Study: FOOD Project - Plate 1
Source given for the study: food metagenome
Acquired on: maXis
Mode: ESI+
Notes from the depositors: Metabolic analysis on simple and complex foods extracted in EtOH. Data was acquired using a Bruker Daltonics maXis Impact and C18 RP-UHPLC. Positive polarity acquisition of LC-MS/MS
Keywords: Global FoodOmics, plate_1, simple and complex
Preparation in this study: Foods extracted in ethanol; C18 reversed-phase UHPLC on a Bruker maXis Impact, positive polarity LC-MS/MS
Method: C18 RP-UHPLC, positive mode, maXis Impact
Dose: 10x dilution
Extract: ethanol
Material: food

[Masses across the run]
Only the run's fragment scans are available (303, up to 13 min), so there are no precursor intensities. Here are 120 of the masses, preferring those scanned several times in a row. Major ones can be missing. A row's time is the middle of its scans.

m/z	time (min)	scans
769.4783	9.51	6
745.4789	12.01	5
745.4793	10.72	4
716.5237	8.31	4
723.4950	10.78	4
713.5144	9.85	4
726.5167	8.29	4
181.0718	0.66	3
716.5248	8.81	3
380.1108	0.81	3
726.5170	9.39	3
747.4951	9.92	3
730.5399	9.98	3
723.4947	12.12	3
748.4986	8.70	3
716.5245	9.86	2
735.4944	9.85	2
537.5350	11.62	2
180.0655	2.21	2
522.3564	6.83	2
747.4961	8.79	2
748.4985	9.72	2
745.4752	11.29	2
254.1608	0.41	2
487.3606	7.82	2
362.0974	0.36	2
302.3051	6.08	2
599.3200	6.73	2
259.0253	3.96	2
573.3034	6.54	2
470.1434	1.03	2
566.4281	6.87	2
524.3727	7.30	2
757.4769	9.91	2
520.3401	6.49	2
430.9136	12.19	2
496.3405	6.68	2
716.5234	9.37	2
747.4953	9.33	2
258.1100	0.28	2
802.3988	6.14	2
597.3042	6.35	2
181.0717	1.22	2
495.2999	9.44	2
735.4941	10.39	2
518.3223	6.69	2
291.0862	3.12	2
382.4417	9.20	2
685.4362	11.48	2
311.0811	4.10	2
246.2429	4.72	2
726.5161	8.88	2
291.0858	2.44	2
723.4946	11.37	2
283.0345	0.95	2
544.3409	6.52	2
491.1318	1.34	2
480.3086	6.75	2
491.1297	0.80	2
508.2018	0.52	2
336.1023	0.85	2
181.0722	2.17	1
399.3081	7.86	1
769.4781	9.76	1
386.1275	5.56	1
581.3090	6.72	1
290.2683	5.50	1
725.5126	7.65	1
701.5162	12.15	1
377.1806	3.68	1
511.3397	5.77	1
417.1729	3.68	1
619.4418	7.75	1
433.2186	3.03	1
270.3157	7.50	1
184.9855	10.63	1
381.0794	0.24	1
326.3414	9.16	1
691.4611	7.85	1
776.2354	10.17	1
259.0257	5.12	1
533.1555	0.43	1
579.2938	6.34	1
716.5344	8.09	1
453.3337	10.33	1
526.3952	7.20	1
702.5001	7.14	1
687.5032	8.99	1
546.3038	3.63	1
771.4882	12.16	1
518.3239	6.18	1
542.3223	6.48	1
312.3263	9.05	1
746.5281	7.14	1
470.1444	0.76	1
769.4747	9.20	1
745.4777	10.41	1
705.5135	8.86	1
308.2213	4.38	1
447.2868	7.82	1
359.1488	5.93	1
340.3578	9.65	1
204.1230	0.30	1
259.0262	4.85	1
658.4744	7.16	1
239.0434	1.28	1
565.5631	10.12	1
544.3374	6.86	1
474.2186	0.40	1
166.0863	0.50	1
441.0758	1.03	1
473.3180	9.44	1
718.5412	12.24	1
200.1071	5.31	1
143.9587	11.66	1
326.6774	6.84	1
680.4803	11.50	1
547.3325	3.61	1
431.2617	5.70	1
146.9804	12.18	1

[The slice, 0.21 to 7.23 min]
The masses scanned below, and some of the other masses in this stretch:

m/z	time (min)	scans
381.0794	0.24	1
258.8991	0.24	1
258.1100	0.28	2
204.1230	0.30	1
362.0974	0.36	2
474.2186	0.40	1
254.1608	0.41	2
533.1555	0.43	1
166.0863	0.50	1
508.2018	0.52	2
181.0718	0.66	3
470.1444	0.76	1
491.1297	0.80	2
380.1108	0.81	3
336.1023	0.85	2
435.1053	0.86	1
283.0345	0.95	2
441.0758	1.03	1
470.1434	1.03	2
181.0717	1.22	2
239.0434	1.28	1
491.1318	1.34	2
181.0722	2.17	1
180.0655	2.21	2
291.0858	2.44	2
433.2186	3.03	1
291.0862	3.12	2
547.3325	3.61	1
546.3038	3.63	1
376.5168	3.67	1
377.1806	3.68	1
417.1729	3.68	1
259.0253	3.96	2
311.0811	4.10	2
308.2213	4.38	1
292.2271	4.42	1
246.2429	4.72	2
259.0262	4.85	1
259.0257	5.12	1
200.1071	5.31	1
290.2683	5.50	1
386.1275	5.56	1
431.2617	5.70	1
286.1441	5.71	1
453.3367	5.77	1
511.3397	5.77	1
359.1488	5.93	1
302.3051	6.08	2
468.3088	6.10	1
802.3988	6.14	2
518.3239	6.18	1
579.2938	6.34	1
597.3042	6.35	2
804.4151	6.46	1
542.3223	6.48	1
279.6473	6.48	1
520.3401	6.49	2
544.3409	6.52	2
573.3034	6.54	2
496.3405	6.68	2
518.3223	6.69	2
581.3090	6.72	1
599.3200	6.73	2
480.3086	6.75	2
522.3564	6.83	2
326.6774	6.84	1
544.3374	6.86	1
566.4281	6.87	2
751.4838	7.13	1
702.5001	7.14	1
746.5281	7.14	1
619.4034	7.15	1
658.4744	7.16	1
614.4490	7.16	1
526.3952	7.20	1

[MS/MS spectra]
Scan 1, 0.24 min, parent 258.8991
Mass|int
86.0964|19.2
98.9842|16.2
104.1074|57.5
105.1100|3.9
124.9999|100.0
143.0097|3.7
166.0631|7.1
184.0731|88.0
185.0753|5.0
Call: Unknown.

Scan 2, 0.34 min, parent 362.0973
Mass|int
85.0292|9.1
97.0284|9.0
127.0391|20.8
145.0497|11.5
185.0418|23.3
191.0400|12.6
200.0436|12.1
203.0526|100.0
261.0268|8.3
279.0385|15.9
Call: Precursor loses C6H10O5 to 200.0436. Fragments with one fitting formula: 127.0391 C6H7O3+, 85.0292 C4H5O2+.

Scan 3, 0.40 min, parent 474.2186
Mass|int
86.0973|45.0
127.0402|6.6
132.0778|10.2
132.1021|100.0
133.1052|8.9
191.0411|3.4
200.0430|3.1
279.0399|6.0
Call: Fragments with one fitting formula: 132.1021 C6H14NO2+, 86.0973 C5H12N+. Commonly read as 86.0973 (leucine or isoleucine immonium), though other structures fit.

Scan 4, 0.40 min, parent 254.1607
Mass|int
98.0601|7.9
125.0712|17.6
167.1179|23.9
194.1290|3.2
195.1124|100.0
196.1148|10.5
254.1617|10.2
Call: [M+H]+ of C11H19N5O2; a weak lead is Verpacamide A, NC(N)=NCCCC1NC(=O)C2CCCN2C1=O or something close to it. Confidence 0.68. Class: Carboxylic acids and derivatives.
Annotated peaks:
  98.0601: C5H8NO+
  125.0712: C6H9N2O+
  167.1179: C9H15N2O+ (loss of C2H5N3O)
  195.1124: C10H15N2O2+ (loss of CH5N3)
  254.1617: precursor

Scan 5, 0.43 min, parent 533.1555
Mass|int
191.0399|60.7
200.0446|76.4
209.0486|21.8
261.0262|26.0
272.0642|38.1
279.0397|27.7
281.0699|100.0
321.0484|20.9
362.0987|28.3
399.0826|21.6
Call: Precursor loses C12H20O10 to 209.0486. Formula candidates: C20H29N4O11S+ 0.12.

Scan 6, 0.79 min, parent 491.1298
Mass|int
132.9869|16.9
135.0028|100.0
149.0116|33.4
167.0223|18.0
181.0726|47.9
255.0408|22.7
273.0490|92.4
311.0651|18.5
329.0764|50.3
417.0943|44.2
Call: Precursor loses C6H10O5 to 329.0764, C6H12O6 to 311.0651, C12H20O10 to 167.0223.

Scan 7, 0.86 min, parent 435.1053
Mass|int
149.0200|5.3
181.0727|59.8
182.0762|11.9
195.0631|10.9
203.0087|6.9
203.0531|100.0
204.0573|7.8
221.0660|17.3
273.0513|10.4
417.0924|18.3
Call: Precursor loses C6H10O5 to 273.0513.

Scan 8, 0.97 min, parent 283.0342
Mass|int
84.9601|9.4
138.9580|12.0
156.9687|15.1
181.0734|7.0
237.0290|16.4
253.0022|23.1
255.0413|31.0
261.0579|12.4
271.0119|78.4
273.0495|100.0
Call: Likely metal adduct ion. Confidence 0.52.

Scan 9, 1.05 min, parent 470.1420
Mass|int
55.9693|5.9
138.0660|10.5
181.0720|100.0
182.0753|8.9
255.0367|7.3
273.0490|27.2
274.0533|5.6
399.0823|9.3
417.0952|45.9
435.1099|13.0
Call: Fragments with one fitting formula: 138.0660 C6H8N3O+. Formula candidates: C20H28N3O6S2+ 0.27; C20H20N7O7+ 0.13.

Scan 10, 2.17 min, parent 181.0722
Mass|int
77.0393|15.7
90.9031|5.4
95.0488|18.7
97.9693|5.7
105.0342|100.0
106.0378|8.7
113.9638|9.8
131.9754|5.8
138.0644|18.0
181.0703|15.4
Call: Tentative composition C7H9N4O2+.

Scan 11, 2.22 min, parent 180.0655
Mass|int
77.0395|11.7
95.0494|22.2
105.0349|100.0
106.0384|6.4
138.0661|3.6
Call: Composition C9H10NO3+; not identified further. A better scan would help confirm this.

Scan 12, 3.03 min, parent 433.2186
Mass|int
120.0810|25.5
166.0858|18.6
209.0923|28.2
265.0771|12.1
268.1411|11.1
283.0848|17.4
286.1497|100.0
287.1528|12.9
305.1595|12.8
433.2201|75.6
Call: C20H29N6O5+; most likely C20H28N6O5 as [M+H]+. No structure assigned.

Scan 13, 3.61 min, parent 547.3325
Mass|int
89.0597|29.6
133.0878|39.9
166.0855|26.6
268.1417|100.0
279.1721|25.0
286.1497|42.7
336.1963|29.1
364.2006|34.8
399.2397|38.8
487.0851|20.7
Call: Tentative composition C24H51O13+. Another ion of the same compound would help confirm this.

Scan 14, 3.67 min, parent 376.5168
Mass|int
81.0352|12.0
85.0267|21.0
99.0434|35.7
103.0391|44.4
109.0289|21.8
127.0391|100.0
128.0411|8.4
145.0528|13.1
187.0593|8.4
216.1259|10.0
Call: Fragments with one fitting formula: 127.0391 C6H7O3+, 109.0289 C6H5O2+, 103.0391 C4H7O3+.

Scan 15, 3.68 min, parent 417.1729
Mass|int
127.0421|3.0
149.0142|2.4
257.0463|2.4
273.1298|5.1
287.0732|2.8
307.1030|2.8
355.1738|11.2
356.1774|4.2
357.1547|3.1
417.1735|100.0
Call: Likely CCCC(C)OC1OC(COC(=O)CC(C)(O)CC(=O)O)C(O)C(O)C1O or a close isomer (C17H30O10, [M+Na]+). Confidence 0.70.
Annotated peaks:
  273.1298: C11H22NaO6+
  287.0732: C10H16NaO8+
  307.1030: C12H19O9+
  355.1738: C16H28NaO7+ (loss of CH2O3)
  357.1547: C17H25O8+
  417.1735: precursor

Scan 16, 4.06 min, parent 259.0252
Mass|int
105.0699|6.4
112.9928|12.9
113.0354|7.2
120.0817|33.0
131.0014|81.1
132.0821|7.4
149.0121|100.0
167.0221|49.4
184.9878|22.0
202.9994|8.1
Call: Likely metal adduct ion. Confidence 0.82.

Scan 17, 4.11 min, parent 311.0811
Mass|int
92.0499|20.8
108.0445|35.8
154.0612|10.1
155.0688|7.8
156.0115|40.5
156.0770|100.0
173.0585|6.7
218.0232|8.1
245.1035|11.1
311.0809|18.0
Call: Likely Sulfadimethoxine, COc1cc(NS(=O)(=O)c2ccc(N)cc2)nc(OC)n1 (C12H14N4O4S, [M+H]+). Confidence 0.79. Class: Benzene and substituted derivatives.
Ranked candidates for C12H14N4O4S [M+H]+:
  Sulfadimethoxine, COc1cc(NS(=O)(=O)c2ccc(N)cc2)nc(OC)n1, p=0.79
  sulphamoprine, COc1cc(OC)nc(NS(=O)(=O)c2ccc(N)cc2)n1, p=0.09
  Sulfadoxine, COc1ncnc(NS(=O)(=O)c2ccc(N)cc2)c1OC, p=0.05
  not listed, p=0.07
Annotated peaks:
  92.0499: C6H6N+ (*c1ccc(N)cc1)
  108.0445: C6H6NO+
  154.0612: C6H8N3O2+ (*Nc1cc(OC)nc(OC)n1)
  156.0115: C6H6NO2S+ (*S(=O)(=O)c1ccc(N)cc1)
  156.0770: C6H10N3O2+ (*Nc1cc(OC)nc(OC)n1)
  218.0232: C6H8N3O4S+ (*S(=O)(=O)Nc1cc(OC)nc(OC)n1)
  245.1035: C12H13N4O2+ (loss of H2O2S)
  311.0809: precursor

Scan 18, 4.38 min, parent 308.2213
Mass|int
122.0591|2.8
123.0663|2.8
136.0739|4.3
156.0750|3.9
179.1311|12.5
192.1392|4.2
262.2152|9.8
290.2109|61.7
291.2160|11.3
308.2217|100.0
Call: Precursor loses H2O to 290.2109, CH2O2 to 262.2152. Formula candidates: C18H30NO3+ 0.93. The first would be C18H29NO3 as [M+H]+. If C18H30NO3+: assigned product ions: 290.2109 C18H28NO2+, 192.1392 C12H18NO+.

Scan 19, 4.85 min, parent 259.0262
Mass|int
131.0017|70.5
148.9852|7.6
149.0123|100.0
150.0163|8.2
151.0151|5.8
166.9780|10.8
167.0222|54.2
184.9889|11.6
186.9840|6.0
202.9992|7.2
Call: Likely metal adduct ion. Confidence 0.82.

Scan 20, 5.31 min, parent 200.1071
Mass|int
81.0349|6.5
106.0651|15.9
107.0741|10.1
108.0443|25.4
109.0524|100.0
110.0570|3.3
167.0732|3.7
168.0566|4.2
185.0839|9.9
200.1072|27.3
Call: [M+H]+ of C13H13NO; a weak lead is 3-(4-methylanilino)phenol, Cc1ccc(Nc2cccc(O)c2)cc1 or something close to it. Confidence 0.51. Class: Benzene and substituted derivatives.
Annotated peaks:
  106.0651: C7H8N+ (loss of C6H6O)
  108.0443: C6H6NO+ (loss of C7H8)
  109.0524: C6H7NO+•
  200.1072: precursor

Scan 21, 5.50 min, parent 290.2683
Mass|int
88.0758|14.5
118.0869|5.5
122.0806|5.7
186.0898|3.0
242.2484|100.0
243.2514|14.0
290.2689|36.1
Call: C16H36NO3+; most likely C16H35NO3 as [M+H]+. No structure assigned. Confidence 0.81. Class: Organonitrogen compounds.
Ranked candidates for C16H35NO3 [M+H]+:
  N,N-bis(2-hydroxyethyl)dodecan-1-amine oxide, CCCCCCCCCCCC[N+]([O-])(CCO)CCO, p=0.46
  not listed, p=0.54
Annotated peaks:
  88.0758: C4H10NO+
  118.0869: C5H12NO2+
  122.0806: C4H12NO3+
  242.2484: C15H32NO+ (loss of CH4O2)
  290.2689: precursor

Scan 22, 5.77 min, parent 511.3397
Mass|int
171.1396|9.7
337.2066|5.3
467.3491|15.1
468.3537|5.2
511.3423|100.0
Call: Tentative composition C30H48NaO5+. Another ion of the same compound would help confirm this.

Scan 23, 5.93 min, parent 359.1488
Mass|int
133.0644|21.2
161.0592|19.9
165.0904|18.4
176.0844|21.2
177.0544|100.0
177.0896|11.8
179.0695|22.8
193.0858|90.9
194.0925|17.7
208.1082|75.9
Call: C20H23O6+; most likely C20H22O6 as [M+H]+. No structure assigned. Confidence 0.75.
Ranked candidates for C20H22O6 [M+H]+:
  COc1cc(C2Oc3cc(C(C)=O)ccc3OC2C)cc(OC)c1OC (in silico), p=0.15
  not listed, p=0.85
Annotated peaks:
  133.0644: C9H9O+
  161.0592: C10H9O2+
  165.0904: C10H13O2+
  177.0544: C10H9O3+
  179.0695: C10H11O3+
  193.0858: C11H13O3+

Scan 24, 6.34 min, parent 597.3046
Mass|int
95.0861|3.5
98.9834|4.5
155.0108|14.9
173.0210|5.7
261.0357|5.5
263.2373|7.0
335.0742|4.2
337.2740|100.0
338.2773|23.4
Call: A weak lead: LPI 18:2, C27H49O12P, [M+H]+. Confidence 0.67.
Annotated peaks:
  98.9834: H4O4P+
  155.0108: C3H8O5P+
  173.0210: C3H10O6P+
  263.2373: C18H31O+
  335.0742: C9H20O11P+
  337.2740: C21H37O3+

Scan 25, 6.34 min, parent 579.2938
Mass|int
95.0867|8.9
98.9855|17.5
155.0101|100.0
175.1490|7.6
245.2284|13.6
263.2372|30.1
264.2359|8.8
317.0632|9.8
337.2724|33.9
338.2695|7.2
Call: Elutes with scan 24, and the two masses fit one molecule, C27H49O12P, as [M+H]+ there and [M+H-H2O]+ here. That would make the ion C27H48O11P+.
Annotated peaks:
  155.0101: C3H8O5P+
  175.1490: C13H19+
  263.2372: C18H31O+
  317.0632: C9H18O10P+
  337.2724: C21H37O3+

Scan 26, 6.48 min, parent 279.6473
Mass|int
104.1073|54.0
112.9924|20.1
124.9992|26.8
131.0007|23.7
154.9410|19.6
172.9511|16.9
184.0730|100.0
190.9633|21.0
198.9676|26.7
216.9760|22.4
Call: Unassigned.

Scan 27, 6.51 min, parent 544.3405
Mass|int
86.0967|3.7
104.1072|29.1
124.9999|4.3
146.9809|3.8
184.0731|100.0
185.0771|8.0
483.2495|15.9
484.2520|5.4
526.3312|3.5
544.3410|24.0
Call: Probably LPC 20:4, C28H50NO7P, as [M+H]+. Confidence 0.73.
Annotated peaks:
  104.1072: C5H14NO+
  124.9999: C2H6O4P+
  184.0731: C5H15NO4P+
  544.3410: precursor

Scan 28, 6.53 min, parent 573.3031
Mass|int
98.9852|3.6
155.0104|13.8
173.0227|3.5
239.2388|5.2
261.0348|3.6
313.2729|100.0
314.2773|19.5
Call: Probably LPI 16:0, C25H49O12P, as [M+H]+. Confidence 0.90.
Annotated peaks:
  155.0104: C3H8O5P+
  313.2729: C19H37O3+

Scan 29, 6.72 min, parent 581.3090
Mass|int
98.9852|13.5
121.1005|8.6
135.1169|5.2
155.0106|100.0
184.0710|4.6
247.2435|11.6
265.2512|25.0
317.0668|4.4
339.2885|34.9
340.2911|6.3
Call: A weak lead: LPI 18:1, C27H51O12P, [M+H-H2O]+. Confidence 0.54.
Annotated peaks:
  98.9852: H4O4P+
  121.1005: C9H13+
  135.1169: C10H15+
  155.0106: C3H8O5P+
  247.2435: C18H31+
  339.2885: C21H39O3+

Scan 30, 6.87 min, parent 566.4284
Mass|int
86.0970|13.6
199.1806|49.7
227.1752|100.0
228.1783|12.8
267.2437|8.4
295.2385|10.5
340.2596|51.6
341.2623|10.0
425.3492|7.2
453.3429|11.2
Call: C30H56N5O5+; most likely C30H55N5O5 as [M+H]+. No structure assigned. Confidence 0.99. Class: Carboxylic acids and derivatives.
Ranked candidates for C30H55N5O5 [M+H]+:
  CC(C)CC1NC(=O)C(CC(C)C)NC(=O)C(CC(C)C)NC(=O)C(CC(C)C)NC(=O)C(CC(C)C)NC1=O, p=0.19
  Viscumamide, CCC(C)C1NC(=O)C(CC(C)C)NC(=O)C(C(C)CC)NC(=O)C(CC(C)C)NC(=O)C(CC(C)C)NC1=O, p=0.13
  Clavatustide C, CCC(C)C1NC(=O)C(CC(C)C)NC(=O)C(CC(C)C)NC(=O)C(CC(C)C)NC(=O)C(C(C)CC)NC1=O, p=0.07
  Cyclo-(L-Ile-Leu-Leu-Leu-Leu), CCC(C)C1NC(=O)C(CC(C)C)NC(=O)C(CC(C)C)NC(=O)C(CC(C)C)NC(=O)C(CC(C)C)NC1=O, p=0.07
  not listed, p=0.54
Annotated peaks:
  86.0970: C5H12N+
  199.1806: C11H23N2O+
  227.1752: C12H23N2O2+
  267.2437: C16H31N2O+
  295.2385: C17H31N2O2+
  340.2596: C18H34N3O3+
  425.3492: C23H45N4O3+
  453.3429: C24H45N4O4+

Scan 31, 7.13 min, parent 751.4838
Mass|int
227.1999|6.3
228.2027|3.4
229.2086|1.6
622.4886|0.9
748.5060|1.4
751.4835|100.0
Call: Composition C36H72NaO14+; not identified further. Another ion of the same compound would help confirm this.

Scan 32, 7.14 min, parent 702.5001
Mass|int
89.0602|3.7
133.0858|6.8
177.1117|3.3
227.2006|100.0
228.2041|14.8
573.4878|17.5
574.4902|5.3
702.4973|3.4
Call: Likely CCCCCCCCCCCC(=O)OCCOCCOCCOCCOCCOCCOCCOCCOCCOCCOCCO or a close isomer (C34H68O13, [M+NH4]+). Confidence 0.73.
Annotated peaks:
  133.0858: C6H13O3+
  227.2006: C14H27O2+
  702.4973: precursor

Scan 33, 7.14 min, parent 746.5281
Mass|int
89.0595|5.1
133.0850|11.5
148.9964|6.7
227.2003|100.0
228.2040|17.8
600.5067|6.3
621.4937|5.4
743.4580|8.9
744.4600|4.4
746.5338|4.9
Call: [M+NH4]+ of C36H72O14; a weak lead is CCCCCCCCCCCC(=O)OCCOCCOCCOCCOCCOCCOCCOCCOCCOCCOCCOCCO or something close to it. Confidence 0.69.
Annotated peaks:
  89.0595: C4H9O2+
  227.2003: C14H27O2+
  621.4937: C34H69O9+
  746.5338: precursor

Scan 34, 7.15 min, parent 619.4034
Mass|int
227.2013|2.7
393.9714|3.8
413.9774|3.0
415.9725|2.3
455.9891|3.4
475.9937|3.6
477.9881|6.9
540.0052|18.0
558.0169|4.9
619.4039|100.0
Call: Tentative composition C30H60NaO11+.

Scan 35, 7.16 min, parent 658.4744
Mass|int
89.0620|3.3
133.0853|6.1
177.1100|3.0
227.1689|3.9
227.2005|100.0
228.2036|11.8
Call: Likely CCCCCCCCCCCC(=O)OCCOCCOCCOCCOCCOCCOCCOCCOCCOCCO or a close isomer (C32H64O12, [M+NH4]+). Confidence 0.75. Class: Fatty Acyls.
Annotated peaks:
  133.0853: C6H13O3+
  227.2005: C14H27O2+

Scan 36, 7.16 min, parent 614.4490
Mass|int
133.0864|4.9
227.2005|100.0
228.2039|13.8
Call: [M+NH4]+ of C30H60O11; a weak lead is CCCCCCCCCCCC(=O)OCCOCCOCCOCCOCCOCCOCCOCCOCCO or something close to it. Confidence 0.68.
Annotated peaks:
  133.0864: C6H13O3+
  227.2005: C14H27O2+

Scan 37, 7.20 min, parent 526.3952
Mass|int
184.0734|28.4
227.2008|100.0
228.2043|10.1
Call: Likely CCCCCCCCCCCC(=O)OCCOCCOCCOCCOCCOCCOCCO or a close isomer (C26H52O9, [M+NH4]+). Confidence 0.71. Class: Fatty Acyls.
Annotated peaks:
  227.2008: C14H27O2+

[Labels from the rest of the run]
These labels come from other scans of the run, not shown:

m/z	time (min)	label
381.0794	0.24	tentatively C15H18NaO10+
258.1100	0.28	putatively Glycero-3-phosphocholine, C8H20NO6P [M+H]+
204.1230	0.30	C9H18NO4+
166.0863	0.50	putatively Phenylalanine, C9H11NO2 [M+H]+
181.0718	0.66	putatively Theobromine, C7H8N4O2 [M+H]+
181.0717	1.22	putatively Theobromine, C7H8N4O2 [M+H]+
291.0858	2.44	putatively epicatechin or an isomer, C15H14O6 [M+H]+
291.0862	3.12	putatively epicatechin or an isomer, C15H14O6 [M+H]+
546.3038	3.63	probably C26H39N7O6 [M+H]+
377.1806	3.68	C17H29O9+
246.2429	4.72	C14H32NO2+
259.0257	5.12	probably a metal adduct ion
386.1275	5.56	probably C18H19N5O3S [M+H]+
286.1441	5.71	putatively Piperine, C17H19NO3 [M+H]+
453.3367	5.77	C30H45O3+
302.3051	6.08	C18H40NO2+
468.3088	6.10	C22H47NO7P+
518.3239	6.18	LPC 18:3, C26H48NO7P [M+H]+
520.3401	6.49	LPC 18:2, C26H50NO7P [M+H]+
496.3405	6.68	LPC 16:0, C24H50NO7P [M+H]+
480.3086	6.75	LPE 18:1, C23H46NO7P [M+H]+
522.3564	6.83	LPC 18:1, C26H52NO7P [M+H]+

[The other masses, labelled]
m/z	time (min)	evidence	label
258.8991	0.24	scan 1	no label
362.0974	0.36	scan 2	no label
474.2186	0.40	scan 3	no label
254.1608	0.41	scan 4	tentatively Verpacamide A or an isomer, C11H19N5O2 [M+H]+
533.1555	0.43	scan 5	no label
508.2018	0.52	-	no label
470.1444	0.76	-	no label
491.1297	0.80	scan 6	no label
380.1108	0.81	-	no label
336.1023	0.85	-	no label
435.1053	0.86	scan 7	no label
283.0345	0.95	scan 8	probably a metal adduct ion
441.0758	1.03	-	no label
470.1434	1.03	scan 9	no label
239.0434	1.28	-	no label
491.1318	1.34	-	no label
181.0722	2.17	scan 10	tentatively C7H9N4O2+
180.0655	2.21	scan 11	probably C9H10NO3+
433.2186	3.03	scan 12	probably C20H28N6O5 [M+H]+
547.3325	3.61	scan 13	tentatively C24H51O13+
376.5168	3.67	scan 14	no label
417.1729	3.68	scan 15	likely CCCC(C)OC1OC(COC(=O)CC(C)(O)CC(=O)O)C(O)C(O)C1O or an isomer, C17H30O10 [M+Na]+
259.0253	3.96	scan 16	probably a metal adduct ion
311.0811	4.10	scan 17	likely Sulfadimethoxine, C12H14N4O4S [M+H]+, often an added standard
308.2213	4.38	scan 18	no label
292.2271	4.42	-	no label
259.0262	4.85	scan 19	probably a metal adduct ion
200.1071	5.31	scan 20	tentatively 3-(4-methylanilino)phenol or an isomer, C13H13NO [M+H]+
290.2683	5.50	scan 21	probably C16H35NO3 [M+H]+
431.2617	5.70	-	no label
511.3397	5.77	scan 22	tentatively C30H48NaO5+
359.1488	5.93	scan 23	probably C20H22O6 [M+H]+
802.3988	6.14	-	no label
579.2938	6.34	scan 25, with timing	probably [M+H-H2O]+ of the molecule that gives 597.3042 (tentatively LPI 18:2)
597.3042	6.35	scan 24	tentatively LPI 18:2, C27H49O12P [M+H]+
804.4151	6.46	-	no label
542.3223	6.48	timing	probably [M+Na]+ of the molecule that gives 520.3401 (LPC 18:2)
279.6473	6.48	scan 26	no label
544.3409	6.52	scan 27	likely LPC 20:4, C28H50NO7P [M+H]+
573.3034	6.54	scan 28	likely LPI 16:0, C25H49O12P [M+H]+
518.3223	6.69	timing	probably [M+Na]+ of the molecule that gives 496.3405 (LPC 16:0)
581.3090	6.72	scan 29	tentatively LPI 18:1, C27H51O12P [M+H-H2O]+
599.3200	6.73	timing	probably [M+H]+ of the molecule that gives 581.3090 (tentatively LPI 18:1)
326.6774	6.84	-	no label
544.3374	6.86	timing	probably [M+Na]+ of the molecule that gives 522.3564 (LPC 18:1)
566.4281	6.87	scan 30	probably C30H55N5O5 [M+H]+
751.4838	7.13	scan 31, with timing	probably [M+Na]+ of the molecule that gives 746.5281 (C36H72O14), usually a lab contaminant
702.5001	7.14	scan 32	likely CCCCCCCCCCCC(=O)OCCOCCOCCOCCOCCOCCOCCOCCOCCOCCOCCO or an isomer, C34H68O13 [M+NH4]+, usually a lab contaminant
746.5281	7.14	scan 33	tentatively CCCCCCCCCCCC(=O)OCCOCCOCCOCCOCCOCCOCCOCCOCCOCCOCCOCCO or an isomer, C36H72O14 [M+NH4]+, usually a lab contaminant
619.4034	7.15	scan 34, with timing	probably [M+Na]+ of the molecule that gives 614.4490 (tentatively CCCCCCCCCCCC(=O)OCCOCCOCCOCCOCCOCCOCCOCCOCCO or an isomer), usually a lab contaminant
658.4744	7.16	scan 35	likely CCCCCCCCCCCC(=O)OCCOCCOCCOCCOCCOCCOCCOCCOCCOCCO or an isomer, C32H64O12 [M+NH4]+, usually a lab contaminant
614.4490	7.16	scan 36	tentatively CCCCCCCCCCCC(=O)OCCOCCOCCOCCOCCOCCOCCOCCOCCO or an isomer, C30H60O11 [M+NH4]+, usually a lab contaminant
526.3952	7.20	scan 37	likely CCCCCCCCCCCC(=O)OCCOCCOCCOCCOCCOCCOCCO or an isomer, C26H52O9 [M+NH4]+, usually a lab contaminant

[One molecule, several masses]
- At 6.35 min, 2 masses probably come from one molecule, tentatively LPI 18:2 (C27H49O12P): 597.3042 [M+H]+ and 579.2938 [M+H-H2O]+.
- At 6.49 min, 2 masses probably come from one molecule, LPC 18:2 (C26H50NO7P): 520.3401 [M+H]+ and 542.3223 [M+Na]+.
- At 6.68 min, 2 masses probably come from one molecule, LPC 16:0 (C24H50NO7P): 496.3405 [M+H]+ and 518.3223 [M+Na]+.
- At 6.72 min, 2 masses probably come from one molecule, tentatively LPI 18:1 (C27H51O12P): 581.3090 [M+H-H2O]+ and 599.3200 [M+H]+.
- At 6.83 min, 2 masses probably come from one molecule, LPC 18:1 (C26H52NO7P): 522.3564 [M+H]+ and 544.3374 [M+Na]+.
- At 7.14 min, 2 masses probably come from one molecule, tentatively CCCCCCCCCCCC(=O)OCCOCCOCCOCCOCCOCCOCCOCCOCCOCCOCCOCCO or an isomer (C36H72O14), usually a lab contaminant: 746.5281 [M+NH4]+ and 751.4838 [M+Na]+.
- At 7.16 min, 2 masses probably come from one molecule, tentatively CCCCCCCCCCCC(=O)OCCOCCOCCOCCOCCOCCOCCOCCOCCO or an isomer (C30H60O11), usually a lab contaminant: 614.4490 [M+NH4]+ and 619.4034 [M+Na]+.